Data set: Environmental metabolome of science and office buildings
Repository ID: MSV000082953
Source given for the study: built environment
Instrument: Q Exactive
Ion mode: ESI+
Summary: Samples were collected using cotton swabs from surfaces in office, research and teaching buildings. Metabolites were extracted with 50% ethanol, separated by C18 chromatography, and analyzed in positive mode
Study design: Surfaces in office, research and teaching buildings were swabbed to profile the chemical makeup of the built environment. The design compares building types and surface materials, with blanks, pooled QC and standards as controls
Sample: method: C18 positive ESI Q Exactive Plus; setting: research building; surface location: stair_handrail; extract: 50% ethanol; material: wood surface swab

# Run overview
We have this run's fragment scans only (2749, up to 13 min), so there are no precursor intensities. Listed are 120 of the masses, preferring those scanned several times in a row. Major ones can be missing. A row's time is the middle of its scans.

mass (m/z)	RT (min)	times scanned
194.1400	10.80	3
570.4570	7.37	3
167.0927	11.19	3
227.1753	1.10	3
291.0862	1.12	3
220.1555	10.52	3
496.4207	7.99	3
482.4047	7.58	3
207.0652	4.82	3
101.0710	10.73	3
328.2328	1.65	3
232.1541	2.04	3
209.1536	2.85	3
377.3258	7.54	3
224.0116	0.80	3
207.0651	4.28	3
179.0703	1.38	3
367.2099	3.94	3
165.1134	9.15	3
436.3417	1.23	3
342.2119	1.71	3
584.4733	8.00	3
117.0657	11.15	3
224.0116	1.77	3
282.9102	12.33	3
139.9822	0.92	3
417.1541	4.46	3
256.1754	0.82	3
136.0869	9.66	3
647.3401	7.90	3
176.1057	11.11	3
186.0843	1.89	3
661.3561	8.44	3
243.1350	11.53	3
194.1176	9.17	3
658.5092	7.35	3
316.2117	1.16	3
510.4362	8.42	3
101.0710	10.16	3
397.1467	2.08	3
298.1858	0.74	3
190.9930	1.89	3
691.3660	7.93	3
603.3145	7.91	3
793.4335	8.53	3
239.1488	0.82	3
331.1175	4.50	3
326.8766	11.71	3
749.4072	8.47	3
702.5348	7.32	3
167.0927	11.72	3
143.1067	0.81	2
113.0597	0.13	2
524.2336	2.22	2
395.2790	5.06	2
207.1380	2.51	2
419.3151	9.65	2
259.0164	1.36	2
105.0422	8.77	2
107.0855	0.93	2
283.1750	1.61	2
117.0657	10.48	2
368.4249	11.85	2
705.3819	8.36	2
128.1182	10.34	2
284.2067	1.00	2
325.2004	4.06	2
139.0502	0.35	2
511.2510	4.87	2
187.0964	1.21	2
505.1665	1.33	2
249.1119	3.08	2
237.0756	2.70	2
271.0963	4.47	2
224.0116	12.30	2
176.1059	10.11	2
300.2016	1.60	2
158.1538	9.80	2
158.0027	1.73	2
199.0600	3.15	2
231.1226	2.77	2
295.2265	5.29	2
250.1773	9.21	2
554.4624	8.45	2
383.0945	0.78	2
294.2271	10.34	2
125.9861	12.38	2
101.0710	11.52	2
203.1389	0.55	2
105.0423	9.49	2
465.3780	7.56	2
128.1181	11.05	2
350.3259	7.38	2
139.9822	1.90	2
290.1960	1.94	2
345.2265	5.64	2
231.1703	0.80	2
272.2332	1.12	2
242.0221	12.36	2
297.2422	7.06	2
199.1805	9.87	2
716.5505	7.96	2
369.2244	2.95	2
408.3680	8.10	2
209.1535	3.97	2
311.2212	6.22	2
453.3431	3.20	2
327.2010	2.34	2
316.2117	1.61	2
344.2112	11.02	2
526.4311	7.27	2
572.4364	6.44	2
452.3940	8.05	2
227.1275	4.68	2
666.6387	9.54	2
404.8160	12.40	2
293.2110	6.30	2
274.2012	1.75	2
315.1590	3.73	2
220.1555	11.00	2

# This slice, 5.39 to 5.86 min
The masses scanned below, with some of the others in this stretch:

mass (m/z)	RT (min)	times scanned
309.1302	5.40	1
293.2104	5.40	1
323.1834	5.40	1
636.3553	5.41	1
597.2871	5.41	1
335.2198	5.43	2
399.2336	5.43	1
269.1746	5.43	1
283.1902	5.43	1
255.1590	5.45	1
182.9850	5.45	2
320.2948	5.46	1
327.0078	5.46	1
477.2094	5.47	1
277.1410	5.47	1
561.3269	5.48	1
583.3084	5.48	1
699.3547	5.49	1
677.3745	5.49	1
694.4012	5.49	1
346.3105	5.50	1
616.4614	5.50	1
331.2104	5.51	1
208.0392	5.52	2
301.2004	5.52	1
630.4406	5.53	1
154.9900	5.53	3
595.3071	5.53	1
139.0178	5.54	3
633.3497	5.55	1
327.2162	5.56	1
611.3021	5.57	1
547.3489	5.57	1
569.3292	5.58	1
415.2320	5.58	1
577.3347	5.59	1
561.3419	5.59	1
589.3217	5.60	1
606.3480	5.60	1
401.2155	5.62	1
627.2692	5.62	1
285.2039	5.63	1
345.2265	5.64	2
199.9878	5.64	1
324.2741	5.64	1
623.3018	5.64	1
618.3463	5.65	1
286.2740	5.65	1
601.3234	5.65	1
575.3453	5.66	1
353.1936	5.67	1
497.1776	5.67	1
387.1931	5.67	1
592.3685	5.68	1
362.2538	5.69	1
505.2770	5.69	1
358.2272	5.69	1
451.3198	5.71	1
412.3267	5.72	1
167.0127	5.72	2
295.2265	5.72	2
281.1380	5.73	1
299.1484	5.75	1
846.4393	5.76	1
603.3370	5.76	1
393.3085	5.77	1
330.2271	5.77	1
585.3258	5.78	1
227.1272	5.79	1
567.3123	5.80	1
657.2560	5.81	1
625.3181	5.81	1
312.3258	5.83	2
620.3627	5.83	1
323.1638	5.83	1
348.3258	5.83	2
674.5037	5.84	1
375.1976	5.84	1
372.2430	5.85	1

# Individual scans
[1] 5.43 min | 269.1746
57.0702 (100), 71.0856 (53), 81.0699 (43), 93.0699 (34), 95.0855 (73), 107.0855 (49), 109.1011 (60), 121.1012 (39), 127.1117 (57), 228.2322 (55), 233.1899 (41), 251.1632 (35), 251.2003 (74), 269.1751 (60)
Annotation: Composition C15H25O4+; not identified further.
Annotated peaks:
- 269.1751 C15H25O4+ precursor
- 251.1632 C15H23O3+ (H2O lost)
- 127.1117 C8H15O+
- 121.1012 C9H13+
- 109.1011 C8H13+
- 107.0855 C8H11+
- 95.0855 C7H11+
- 93.0699 C7H9+
- 81.0699 C6H9+
- 71.0856 C5H11+
- 57.0702 C4H9+

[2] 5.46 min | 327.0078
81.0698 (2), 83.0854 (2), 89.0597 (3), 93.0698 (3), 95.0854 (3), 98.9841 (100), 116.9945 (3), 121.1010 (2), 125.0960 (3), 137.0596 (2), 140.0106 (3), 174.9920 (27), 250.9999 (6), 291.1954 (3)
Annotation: Composition C9H19Cl3O4P+; not identified further. Likely class: Organic phosphoric acids and derivatives.
Possible structures for C9H18Cl3O4P [M+H]+ (probability):
- Tris(1-chloro-2-propyl)phosphate, CC(CCl)OP(=O)(OC(C)CCl)OC(C)CCl 0.28
- bis(1-chloropropan-2-yl) 2-chloropropyl phosphate, CC(Cl)COP(=O)(OC(C)CCl)OC(C)CCl 0.05
- Tris(2-chloropropyl) phosphate, CC(Cl)COP(=O)(OCC(C)Cl)OCC(C)Cl 0.04
- something else 0.63

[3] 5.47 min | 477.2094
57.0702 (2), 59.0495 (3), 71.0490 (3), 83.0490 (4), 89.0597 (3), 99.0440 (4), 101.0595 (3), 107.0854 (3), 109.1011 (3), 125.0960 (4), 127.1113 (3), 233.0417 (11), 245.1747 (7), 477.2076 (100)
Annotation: Small ions: 127.1113 C8H15O+, 125.0960 C8H13O+, 109.1011 C8H13+, 107.0854 C8H11+, 101.0595 C5H9O2+, 99.0440 C5H7O2+, 89.0597 C4H9O2+, 83.0490 C5H7O+, 71.0490 C4H7O+, 59.0495 C3H7O+, 57.0702 C4H9+. Commonly read as 89.0597 (polyethylene glycol unit), though other structures fit. Tentative formulas, best first: C23H34NaO9+ 0.35; C29H33O4S+ 0.34.

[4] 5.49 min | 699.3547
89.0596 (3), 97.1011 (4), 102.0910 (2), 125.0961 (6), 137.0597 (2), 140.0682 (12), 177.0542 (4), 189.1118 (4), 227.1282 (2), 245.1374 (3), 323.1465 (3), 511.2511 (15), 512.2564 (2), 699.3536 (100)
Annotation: Likely formula C33H56O14 ([M+Na]+, ion C33H56NaO14+). This ion alone may not settle the call.
Annotated peaks:
- 699.3536 C33H56NaO14+ precursor
- 511.2511 C24H40NaO10+
- 323.1465 C15H24NaO6+
- 245.1374 C12H21O5+
- 227.1282 C12H19O4+
- 189.1118 C9H17O4+
- 177.0542 C10H9O3+
- 137.0597 C8H9O2+
- 125.0961 C8H13O+
- 97.1011 C7H13+
- 89.0596 C4H9O2+

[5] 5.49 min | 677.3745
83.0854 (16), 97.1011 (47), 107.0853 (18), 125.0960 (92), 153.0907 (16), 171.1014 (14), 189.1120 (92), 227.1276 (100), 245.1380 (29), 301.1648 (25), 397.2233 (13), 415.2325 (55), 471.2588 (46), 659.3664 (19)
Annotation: Comes out with scan 4, and the two masses fit one molecule, C33H56O14, as [M+Na]+ there and [M+H]+ here. That would make the ion C33H57O14+.
Annotated peaks:
- 471.2588 C24H39O9+
- 415.2325 C21H35O8+
- 397.2233 C21H33O7+
- 301.1648 C15H25O6+
- 245.1380 C12H21O5+
- 227.1276 C12H19O4+
- 189.1120 C9H17O4+
- 171.1014 C9H15O3+
- 153.0907 C9H13O2+
- 125.0960 C8H13O+
- 107.0853 C8H11+
- 97.1011 C7H13+
- 83.0854 C6H11+

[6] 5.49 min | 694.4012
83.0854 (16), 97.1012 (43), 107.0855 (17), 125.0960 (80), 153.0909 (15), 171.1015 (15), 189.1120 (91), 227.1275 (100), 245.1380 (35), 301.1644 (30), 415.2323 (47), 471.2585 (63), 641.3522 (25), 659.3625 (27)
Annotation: Appears at about the same time as scan 4, and the two masses fit one molecule, C33H56O14, as [M+Na]+ there and [M+NH4]+ here. The ion is then C33H60NO14+.
Annotated peaks:
- 659.3625 C33H55O13+ (H2O + NH3 lost)
- 641.3522 C33H53O12+ (2 H2O + NH3 lost)
- 471.2585 C24H39O9+
- 415.2323 C21H35O8+
- 301.1644 C15H25O6+
- 245.1380 C12H21O5+
- 227.1275 C12H19O4+
- 189.1120 C9H17O4+
- 171.1015 C9H15O3+
- 153.0909 C9H13O2+
- 125.0960 C8H13O+
- 107.0855 C8H11+
- 97.1012 C7H13+
- 83.0854 C6H11+

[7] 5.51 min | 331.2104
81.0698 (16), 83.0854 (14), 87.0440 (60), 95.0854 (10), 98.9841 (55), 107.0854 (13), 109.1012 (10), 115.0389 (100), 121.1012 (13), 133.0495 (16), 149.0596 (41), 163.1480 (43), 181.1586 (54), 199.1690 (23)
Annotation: Likely formula C17H30O6 ([M+H]+, ion C17H31O6+).
Annotated peaks:
- 199.1690 C12H23O2+
- 181.1586 C12H21O+
- 163.1480 C12H19+
- 149.0596 C9H9O2+
- 133.0495 C5H9O4+
- 121.1012 C9H13+
- 115.0389 C5H7O3+
- 109.1012 C8H13+
- 107.0854 C8H11+
- 95.0854 C7H11+
- 87.0440 C4H7O2+
- 83.0854 C6H11+
- 81.0698 C6H9+

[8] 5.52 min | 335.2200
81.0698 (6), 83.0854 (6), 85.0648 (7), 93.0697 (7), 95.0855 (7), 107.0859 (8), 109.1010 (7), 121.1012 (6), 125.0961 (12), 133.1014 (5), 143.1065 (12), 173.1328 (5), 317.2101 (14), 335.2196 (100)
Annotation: Tentative composition C18H32NaO4+.
Annotated peaks:
- 335.2196 C18H32NaO4+ precursor
- 173.1328 C13H17+
- 143.1065 C8H15O2+
- 133.1014 C10H13+
- 125.0961 C8H13O+
- 121.1012 C9H13+
- 109.1010 C8H13+
- 107.0859 C8H11+
- 95.0855 C7H11+
- 93.0697 C7H9+
- 85.0648 C5H9O+
- 83.0854 C6H11+
- 81.0698 C6H9+

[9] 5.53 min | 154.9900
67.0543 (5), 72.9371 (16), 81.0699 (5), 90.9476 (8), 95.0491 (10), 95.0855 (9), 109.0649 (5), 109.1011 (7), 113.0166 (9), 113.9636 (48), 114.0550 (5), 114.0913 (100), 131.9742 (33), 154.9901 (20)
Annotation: Probably not a sample metabolite as such: iron adduct ion, FeC4H7N2O+. This scan alone may not settle the call.

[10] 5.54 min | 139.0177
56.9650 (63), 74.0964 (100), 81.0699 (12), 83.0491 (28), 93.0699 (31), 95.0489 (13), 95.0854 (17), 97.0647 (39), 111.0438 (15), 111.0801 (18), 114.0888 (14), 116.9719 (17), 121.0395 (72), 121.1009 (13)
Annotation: No annotation.

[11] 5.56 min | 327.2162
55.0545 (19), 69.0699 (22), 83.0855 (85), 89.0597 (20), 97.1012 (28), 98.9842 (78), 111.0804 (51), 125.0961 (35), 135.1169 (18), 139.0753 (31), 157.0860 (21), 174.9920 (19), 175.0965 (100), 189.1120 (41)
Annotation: Tentative composition C18H31O5+.
Annotated peaks:
- 189.1120 C9H17O4+
- 175.0965 C8H15O4+
- 157.0860 C8H13O3+
- 139.0753 C8H11O2+
- 135.1169 C10H15+
- 125.0961 C8H13O+
- 111.0804 C7H11O+
- 97.1012 C7H13+
- 83.0855 C6H11+
- 69.0699 C5H9+
- 55.0545 C4H7+

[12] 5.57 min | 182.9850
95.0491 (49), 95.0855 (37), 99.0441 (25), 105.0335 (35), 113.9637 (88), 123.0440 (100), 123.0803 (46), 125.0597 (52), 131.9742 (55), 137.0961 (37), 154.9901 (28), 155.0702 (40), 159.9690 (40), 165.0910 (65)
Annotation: Probably not a sample metabolite as such: iron adduct ion, FeC5H7N2O2+.

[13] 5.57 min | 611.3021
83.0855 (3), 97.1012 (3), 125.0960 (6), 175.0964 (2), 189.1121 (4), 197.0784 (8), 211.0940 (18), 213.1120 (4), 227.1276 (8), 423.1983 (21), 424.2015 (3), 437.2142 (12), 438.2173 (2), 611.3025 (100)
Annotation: Tentative composition C29H48NaO12+.
Annotated peaks:
- 611.3025 C29H48NaO12+ precursor
- 437.2142 C21H34NaO8+
- 423.1983 C20H32NaO8+
- 227.1276 C12H19O4+
- 213.1120 C11H17O4+
- 211.0940 C9H16NaO4+
- 197.0784 C8H14NaO4+
- 189.1121 C9H17O4+
- 175.0964 C8H15O4+
- 125.0960 C8H13O+
- 97.1012 C7H13+
- 83.0855 C6H11+

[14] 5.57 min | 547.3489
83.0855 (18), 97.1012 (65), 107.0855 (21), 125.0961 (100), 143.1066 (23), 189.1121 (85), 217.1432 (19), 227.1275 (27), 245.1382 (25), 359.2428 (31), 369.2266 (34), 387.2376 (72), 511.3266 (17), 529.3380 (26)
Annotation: Likely formula C28H50O10 ([M+H]+, ion C28H51O10+).
Annotated peaks:
- 529.3380 C28H49O9+ (H2O lost)
- 511.3266 C28H47O8+ (2 H2O lost)
- 387.2376 C20H35O7+
- 369.2266 C20H33O6+
- 359.2428 C19H35O6+
- 245.1382 C12H21O5+
- 227.1275 C12H19O4+
- 217.1432 C11H21O4+
- 189.1121 C9H17O4+
- 143.1066 C8H15O2+
- 125.0961 C8H13O+
- 107.0855 C8H11+
- 97.1012 C7H13+
- 83.0855 C6H11+

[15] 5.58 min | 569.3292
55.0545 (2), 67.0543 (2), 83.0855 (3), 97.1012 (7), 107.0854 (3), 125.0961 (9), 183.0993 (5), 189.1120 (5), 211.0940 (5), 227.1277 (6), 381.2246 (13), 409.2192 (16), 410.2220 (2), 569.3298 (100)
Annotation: Comes out with scan 14, and the two masses fit one molecule, C28H50O10, as [M+H]+ there and [M+Na]+ here. The ion is then C28H50NaO10+.
Annotated peaks:
- 569.3298 C28H50NaO10+ precursor
- 409.2192 C20H34NaO7+
- 381.2246 C19H34NaO6+
- 227.1277 C12H19O4+
- 211.0940 C9H16NaO4+
- 189.1120 C9H17O4+
- 183.0993 C8H16NaO3+
- 125.0961 C8H13O+
- 107.0854 C8H11+
- 97.1012 C7H13+
- 83.0855 C6H11+
- 67.0543 C5H7+
- 55.0545 C4H7+

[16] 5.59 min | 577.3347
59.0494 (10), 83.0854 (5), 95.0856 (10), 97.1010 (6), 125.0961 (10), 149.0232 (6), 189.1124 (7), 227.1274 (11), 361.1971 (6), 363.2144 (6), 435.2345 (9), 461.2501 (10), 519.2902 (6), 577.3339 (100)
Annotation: Tentative composition C30H50NaO9+.
Annotated peaks:
- 577.3339 C30H50NaO9+ precursor
- 461.2501 C24H38NaO7+
- 435.2345 C22H36NaO7+
- 363.2144 C19H32NaO5+
- 361.1971 C19H30NaO5+
- 227.1274 C12H19O4+
- 189.1124 C9H17O4+
- 149.0232 C8H5O3+
- 125.0961 C8H13O+
- 97.1010 C7H13+
- 95.0856 C7H11+
- 83.0854 C6H11+
- 59.0494 C3H7O+

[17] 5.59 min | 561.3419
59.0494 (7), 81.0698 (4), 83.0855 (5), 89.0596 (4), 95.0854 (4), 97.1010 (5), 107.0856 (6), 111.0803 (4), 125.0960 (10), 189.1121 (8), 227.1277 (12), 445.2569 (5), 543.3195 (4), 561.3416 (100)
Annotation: Tentative composition C30H50NaO8+.
Annotated peaks:
- 561.3416 C30H50NaO8+ precursor
- 445.2569 C24H38NaO6+
- 227.1277 C12H19O4+
- 189.1121 C9H17O4+
- 125.0960 C8H13O+
- 111.0803 C7H11O+
- 107.0856 C8H11+
- 97.1010 C7H13+
- 95.0854 C7H11+
- 83.0855 C6H11+
- 81.0698 C6H9+
- 59.0494 C3H7O+

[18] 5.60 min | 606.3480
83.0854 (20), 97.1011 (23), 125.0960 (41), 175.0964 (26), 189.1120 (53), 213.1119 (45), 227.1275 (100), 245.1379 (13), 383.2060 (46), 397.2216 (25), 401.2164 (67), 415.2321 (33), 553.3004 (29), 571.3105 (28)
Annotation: Tentative composition C29H52NO12+.
Annotated peaks:
- 571.3105 C29H47O11+ (H2O + NH3 lost)
- 553.3004 C29H45O10+ (2 H2O + NH3 lost)
- 415.2321 C21H35O8+
- 401.2164 C20H33O8+
- 397.2216 C21H33O7+
- 383.2060 C20H31O7+
- 245.1379 C12H21O5+
- 227.1275 C12H19O4+
- 213.1119 C11H17O4+
- 189.1120 C9H17O4+
- 175.0964 C8H15O4+
- 125.0960 C8H13O+
- 97.1011 C7H13+
- 83.0854 C6H11+

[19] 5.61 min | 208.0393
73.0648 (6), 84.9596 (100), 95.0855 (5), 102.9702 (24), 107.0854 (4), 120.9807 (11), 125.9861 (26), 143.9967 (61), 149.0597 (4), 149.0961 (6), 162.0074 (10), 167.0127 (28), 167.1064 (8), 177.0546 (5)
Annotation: Probably not a sample metabolite as such: calcium adduct ion, CaC7H10N3O2+.

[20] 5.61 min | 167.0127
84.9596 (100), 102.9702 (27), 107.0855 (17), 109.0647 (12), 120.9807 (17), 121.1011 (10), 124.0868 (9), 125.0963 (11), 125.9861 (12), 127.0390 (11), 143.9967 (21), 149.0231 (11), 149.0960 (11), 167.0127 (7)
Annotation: Probably not a sample metabolite as such: calcium adduct ion, CaC5H7N2O2+.

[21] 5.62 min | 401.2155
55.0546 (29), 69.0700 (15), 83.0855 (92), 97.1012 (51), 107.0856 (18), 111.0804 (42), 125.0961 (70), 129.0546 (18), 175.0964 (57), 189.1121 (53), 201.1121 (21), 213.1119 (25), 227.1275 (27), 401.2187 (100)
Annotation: Tentative composition C20H33O8+.
Annotated peaks:
- 401.2187 C20H33O8+ precursor
- 227.1275 C12H19O4+
- 213.1119 C11H17O4+
- 201.1121 C10H17O4+
- 189.1121 C9H17O4+
- 175.0964 C8H15O4+
- 129.0546 C6H9O3+
- 125.0961 C8H13O+
- 111.0804 C7H11O+
- 107.0856 C8H11+
- 97.1012 C7H13+
- 83.0855 C6H11+
- 69.0700 C5H9+
- 55.0546 C4H7+

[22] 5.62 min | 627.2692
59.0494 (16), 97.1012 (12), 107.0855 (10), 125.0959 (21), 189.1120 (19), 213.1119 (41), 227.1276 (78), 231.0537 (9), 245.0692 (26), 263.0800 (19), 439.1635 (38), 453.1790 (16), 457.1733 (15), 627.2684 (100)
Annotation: Small ions: 125.0959 C8H13O+, 107.0855 C8H11+, 97.1012 C7H13+, 59.0494 C3H7O+.

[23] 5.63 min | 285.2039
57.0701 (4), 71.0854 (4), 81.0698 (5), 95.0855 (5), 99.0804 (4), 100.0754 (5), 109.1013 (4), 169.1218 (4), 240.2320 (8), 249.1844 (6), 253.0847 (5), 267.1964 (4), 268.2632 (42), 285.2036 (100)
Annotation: Composition C14H30NaO4+; not identified further. This ion alone may not settle the call.

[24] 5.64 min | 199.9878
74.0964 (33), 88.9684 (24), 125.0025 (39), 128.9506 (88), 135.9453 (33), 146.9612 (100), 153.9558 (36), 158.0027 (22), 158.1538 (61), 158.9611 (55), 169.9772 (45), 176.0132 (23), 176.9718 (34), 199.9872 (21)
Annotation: Probably not a sample metabolite as such: iron adduct ion, FeC5H8N2O3+.

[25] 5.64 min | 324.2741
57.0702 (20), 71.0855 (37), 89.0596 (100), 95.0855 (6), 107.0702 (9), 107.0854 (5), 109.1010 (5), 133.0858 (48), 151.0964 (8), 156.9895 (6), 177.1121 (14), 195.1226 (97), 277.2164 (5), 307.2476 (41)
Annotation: Tentatively CCCCCCCCOCCOCCOCCOCCO (C16H34O5, [M+NH4]+). Likely class: Organooxygen compounds.
Possible structures for C16H34O5 [M+NH4]+ (probability):
- CCCCCCCCOCCOCCOCCOCCO 0.65
- something else 0.35
Annotated peaks:
- 307.2476 C16H35O5+ (NH3 lost)
- 195.1226 C8H19O5+
- 177.1121 C8H17O4+
- 151.0964 C6H15O4+
- 133.0858 C6H13O3+
- 109.1010 C8H13+
- 107.0854 C8H11+
- 107.0702 C4H11O3+
- 95.0855 C7H11+
- 89.0596 C4H9O2+
- 71.0855 C5H11+
- 57.0702 C4H9+

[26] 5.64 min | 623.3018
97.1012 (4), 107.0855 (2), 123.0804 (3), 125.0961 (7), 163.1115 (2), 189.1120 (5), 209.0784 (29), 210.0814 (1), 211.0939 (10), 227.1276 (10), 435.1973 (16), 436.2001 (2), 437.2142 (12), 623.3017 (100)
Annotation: Tentative composition C30H48NaO12+.
Annotated peaks:
- 623.3017 C30H48NaO12+ precursor
- 437.2142 C21H34NaO8+
- 435.1973 C21H32NaO8+
- 227.1276 C12H19O4+
- 211.0939 C9H16NaO4+
- 209.0784 C9H14NaO4+
- 189.1120 C9H17O4+
- 163.1115 C11H15O+
- 125.0961 C8H13O+
- 123.0804 C8H11O+
- 107.0855 C8H11+
- 97.1012 C7H13+

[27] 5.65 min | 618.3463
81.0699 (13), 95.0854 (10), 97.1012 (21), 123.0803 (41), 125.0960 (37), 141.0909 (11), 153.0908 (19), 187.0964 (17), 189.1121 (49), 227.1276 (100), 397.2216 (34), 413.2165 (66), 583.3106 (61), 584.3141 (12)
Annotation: Neutral losses: H2O + NH3 to 583.3106. Small ions: 141.0909 C8H13O2+, 125.0960 C8H13O+, 123.0803 C8H11O+, 97.1012 C7H13+, 95.0854 C7H11+, 81.0699 C6H9+. Tentative formulas, best first: C30H52NO12+ 0.20.

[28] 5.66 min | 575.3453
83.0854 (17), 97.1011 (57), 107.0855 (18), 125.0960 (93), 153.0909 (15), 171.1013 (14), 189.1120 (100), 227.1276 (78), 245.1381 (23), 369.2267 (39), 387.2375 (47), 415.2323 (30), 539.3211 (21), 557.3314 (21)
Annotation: Tentative composition C29H51O11+.
Annotated peaks:
- 557.3314 C29H49O10+ (H2O lost)
- 539.3211 C29H47O9+ (2 H2O lost)
- 415.2323 C21H35O8+
- 387.2375 C20H35O7+
- 369.2267 C20H33O6+
- 245.1381 C12H21O5+
- 227.1276 C12H19O4+
- 189.1120 C9H17O4+
- 171.1013 C9H15O3+
- 153.0909 C9H13O2+
- 125.0960 C8H13O+
- 107.0855 C8H11+
- 97.1011 C7H13+
- 83.0854 C6H11+

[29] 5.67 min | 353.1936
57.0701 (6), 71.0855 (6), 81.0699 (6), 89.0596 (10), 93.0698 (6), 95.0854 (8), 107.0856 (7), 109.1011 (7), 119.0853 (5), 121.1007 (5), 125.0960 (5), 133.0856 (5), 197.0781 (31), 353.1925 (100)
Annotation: Tentative composition C17H30NaO6+. This ion alone may not settle the call.
Annotated peaks:
- 353.1925 C17H30NaO6+ precursor
- 197.0781 C8H14NaO4+
- 133.0856 C6H13O3+
- 125.0960 C8H13O+
- 121.1007 C9H13+
- 119.0853 C9H11+
- 109.1011 C8H13+
- 107.0856 C8H11+
- 95.0854 C7H11+
- 93.0698 C7H9+
- 89.0596 C4H9O2+
- 81.0699 C6H9+
- 71.0855 C5H11+
- 57.0701 C4H9+

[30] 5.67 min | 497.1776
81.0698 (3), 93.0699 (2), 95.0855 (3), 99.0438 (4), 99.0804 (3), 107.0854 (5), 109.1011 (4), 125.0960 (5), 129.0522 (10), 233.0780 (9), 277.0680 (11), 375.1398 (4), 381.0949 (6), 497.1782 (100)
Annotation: Tentative composition C25H30NaO9+. This scan alone may not settle the call.
Annotated peaks:
- 497.1782 C25H30NaO9+ precursor
- 381.0949 C19H18NaO7+
- 375.1398 C18H24NaO7+
- 277.0680 C12H14NaO6+
- 233.0780 C11H14NaO4+
- 129.0522 C4H10NaO3+
- 125.0960 C8H13O+
- 109.1011 C8H13+
- 107.0854 C8H11+
- 99.0804 C6H11O+
- 99.0438 C5H7O2+
- 95.0855 C7H11+
- 93.0699 C7H9+
- 81.0698 C6H9+

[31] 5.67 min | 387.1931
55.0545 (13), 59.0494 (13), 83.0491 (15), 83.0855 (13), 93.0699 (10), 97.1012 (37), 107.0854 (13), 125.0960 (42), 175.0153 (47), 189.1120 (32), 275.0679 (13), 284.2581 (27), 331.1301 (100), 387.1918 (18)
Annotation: Tentative composition C21H27N2O5+. This scan alone may not settle the call.
Annotated peaks:
- 387.1918 C21H27N2O5+ precursor
- 189.1120 C9H17O4+
- 125.0960 C8H13O+
- 107.0854 C8H11+
- 97.1012 C7H13+
- 93.0699 C7H9+
- 83.0855 C6H11+
- 83.0491 C5H7O+
- 59.0494 C3H7O+
- 55.0545 C4H7+

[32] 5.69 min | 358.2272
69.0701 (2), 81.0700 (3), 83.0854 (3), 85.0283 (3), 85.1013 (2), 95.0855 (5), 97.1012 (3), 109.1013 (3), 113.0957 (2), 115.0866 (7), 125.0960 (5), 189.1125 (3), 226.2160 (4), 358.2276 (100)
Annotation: Small ions: 125.0960 C8H13O+, 115.0866 C5H11N2O+, 113.0957 C7H13O+, 109.1013 C8H13+, 97.1012 C7H13+, 95.0855 C7H11+, 85.1013 C6H13+, 85.0283 C4H5O2+, 83.0854 C6H11+, 81.0700 C6H9+, 69.0701 C5H9+.

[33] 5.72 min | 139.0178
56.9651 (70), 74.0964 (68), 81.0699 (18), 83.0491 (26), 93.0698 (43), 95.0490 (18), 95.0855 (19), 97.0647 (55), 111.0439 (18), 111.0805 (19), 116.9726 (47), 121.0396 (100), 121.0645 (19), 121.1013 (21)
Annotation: No confident match or formula.

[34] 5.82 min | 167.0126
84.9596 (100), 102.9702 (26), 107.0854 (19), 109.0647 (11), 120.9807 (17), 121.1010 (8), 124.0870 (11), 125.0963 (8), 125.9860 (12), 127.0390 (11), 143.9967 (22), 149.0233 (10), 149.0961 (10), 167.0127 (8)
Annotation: Probably not a sample metabolite as such: calcium adduct ion, CaC5H7N2O2+.

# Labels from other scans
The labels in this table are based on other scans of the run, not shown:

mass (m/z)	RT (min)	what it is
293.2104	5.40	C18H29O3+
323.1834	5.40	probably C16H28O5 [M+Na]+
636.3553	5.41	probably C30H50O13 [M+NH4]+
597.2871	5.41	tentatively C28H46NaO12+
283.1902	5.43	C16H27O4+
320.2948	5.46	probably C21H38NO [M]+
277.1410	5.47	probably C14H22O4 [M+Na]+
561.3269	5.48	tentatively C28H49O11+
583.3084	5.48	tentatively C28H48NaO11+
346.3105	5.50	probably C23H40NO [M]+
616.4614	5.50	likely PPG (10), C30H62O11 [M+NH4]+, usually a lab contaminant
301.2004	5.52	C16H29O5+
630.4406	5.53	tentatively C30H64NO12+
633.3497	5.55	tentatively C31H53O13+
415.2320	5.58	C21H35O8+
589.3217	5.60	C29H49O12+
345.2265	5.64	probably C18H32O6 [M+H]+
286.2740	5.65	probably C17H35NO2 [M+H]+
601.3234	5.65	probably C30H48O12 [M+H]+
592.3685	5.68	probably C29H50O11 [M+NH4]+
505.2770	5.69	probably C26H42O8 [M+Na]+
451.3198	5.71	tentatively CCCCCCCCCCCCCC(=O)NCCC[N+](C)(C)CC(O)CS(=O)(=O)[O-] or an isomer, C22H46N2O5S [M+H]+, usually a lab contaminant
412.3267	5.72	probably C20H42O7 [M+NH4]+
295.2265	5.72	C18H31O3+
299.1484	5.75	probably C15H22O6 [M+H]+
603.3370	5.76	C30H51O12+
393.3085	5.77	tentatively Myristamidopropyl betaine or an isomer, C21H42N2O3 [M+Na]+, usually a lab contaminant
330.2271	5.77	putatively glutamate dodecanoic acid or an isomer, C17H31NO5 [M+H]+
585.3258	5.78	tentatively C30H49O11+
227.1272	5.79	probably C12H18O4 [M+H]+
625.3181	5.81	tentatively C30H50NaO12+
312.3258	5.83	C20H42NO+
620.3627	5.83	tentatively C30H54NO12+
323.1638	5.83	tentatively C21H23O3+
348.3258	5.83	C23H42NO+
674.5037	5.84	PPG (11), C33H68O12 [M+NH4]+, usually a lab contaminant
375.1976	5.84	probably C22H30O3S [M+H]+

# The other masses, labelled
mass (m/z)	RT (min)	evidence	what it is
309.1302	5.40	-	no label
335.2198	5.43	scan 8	tentatively C18H32NaO4+
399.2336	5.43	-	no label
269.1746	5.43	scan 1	C15H25O4+
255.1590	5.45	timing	probably [M+H]+ of the molecule that gives 277.1410 (C14H22O4)
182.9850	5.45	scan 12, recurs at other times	probably an iron adduct ion (perhaps background, or a peak's tail)
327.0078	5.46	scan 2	C9H19Cl3O4P+
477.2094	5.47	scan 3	no label
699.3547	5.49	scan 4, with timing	probably [M+Na]+ of the molecule that gives 694.4012 (C33H56O14)
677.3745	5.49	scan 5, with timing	probably [M+H]+ of the molecule that gives 694.4012 (C33H56O14)
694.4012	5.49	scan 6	probably C33H56O14 [M+NH4]+
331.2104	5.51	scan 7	probably C17H30O6 [M+H]+
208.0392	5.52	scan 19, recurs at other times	probably a calcium adduct ion (perhaps background, or a peak's tail)
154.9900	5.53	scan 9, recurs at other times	probably an iron adduct ion (perhaps background, or a peak's tail)
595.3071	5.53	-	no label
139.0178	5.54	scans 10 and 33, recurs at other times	no label (perhaps background, or a peak's tail)
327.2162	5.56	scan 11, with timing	probably [M+H-H2O]+ of the molecule that gives 345.2265 (C18H32O6)
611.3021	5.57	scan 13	tentatively C29H48NaO12+
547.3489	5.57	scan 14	probably C28H50O10 [M+H]+
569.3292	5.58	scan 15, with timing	probably [M+Na]+ of the molecule that gives 547.3489 (C28H50O10)
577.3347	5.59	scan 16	tentatively C30H50NaO9+
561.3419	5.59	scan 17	tentatively C30H50NaO8+
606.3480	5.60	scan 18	tentatively C29H52NO12+
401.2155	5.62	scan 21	tentatively C20H33O8+
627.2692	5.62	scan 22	no label
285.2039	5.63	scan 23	probably C14H30NaO4+
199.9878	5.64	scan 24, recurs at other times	probably an iron adduct ion (perhaps background, or a peak's tail)
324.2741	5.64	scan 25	tentatively CCCCCCCCOCCOCCOCCOCCO, C16H34O5 [M+NH4]+, usually a lab contaminant
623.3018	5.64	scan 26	tentatively C30H48NaO12+
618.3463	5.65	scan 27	no label
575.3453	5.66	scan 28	tentatively C29H51O11+
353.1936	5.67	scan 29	tentatively C17H30NaO6+
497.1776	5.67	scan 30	tentatively C25H30NaO9+
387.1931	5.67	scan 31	tentatively C21H27N2O5+
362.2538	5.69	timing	probably [M+NH4]+ of the molecule that gives 345.2265 (C18H32O6)
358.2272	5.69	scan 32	no label
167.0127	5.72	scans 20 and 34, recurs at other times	probably a calcium adduct ion (perhaps background, or a peak's tail)
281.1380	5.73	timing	probably [M+H-H2O]+ of the molecule that gives 299.1484 (C15H22O6)
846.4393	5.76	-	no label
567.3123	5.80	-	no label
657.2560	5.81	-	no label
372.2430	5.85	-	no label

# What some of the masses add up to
- At 5.47 min, 2 masses probably come from one molecule, C14H22O4: 277.1410 [M+Na]+ and 255.1590 [M+H]+.
- At 5.49 min, 3 masses probably come from one molecule, C33H56O14: 694.4012 [M+NH4]+, 677.3745 [M+H]+ and 699.3547 [M+Na]+.
- At 5.57 min, 2 masses probably come from one molecule, C28H50O10: 547.3489 [M+H]+ and 569.3292 [M+Na]+.
- At 5.64 min, 3 masses probably come from one molecule, C18H32O6: 345.2265 [M+H]+, 362.2538 [M+NH4]+ and 327.2162 [M+H-H2O]+.
- At 5.75 min, 2 masses probably come from one molecule, C15H22O6: 299.1484 [M+H]+ and 281.1380 [M+H-H2O]+.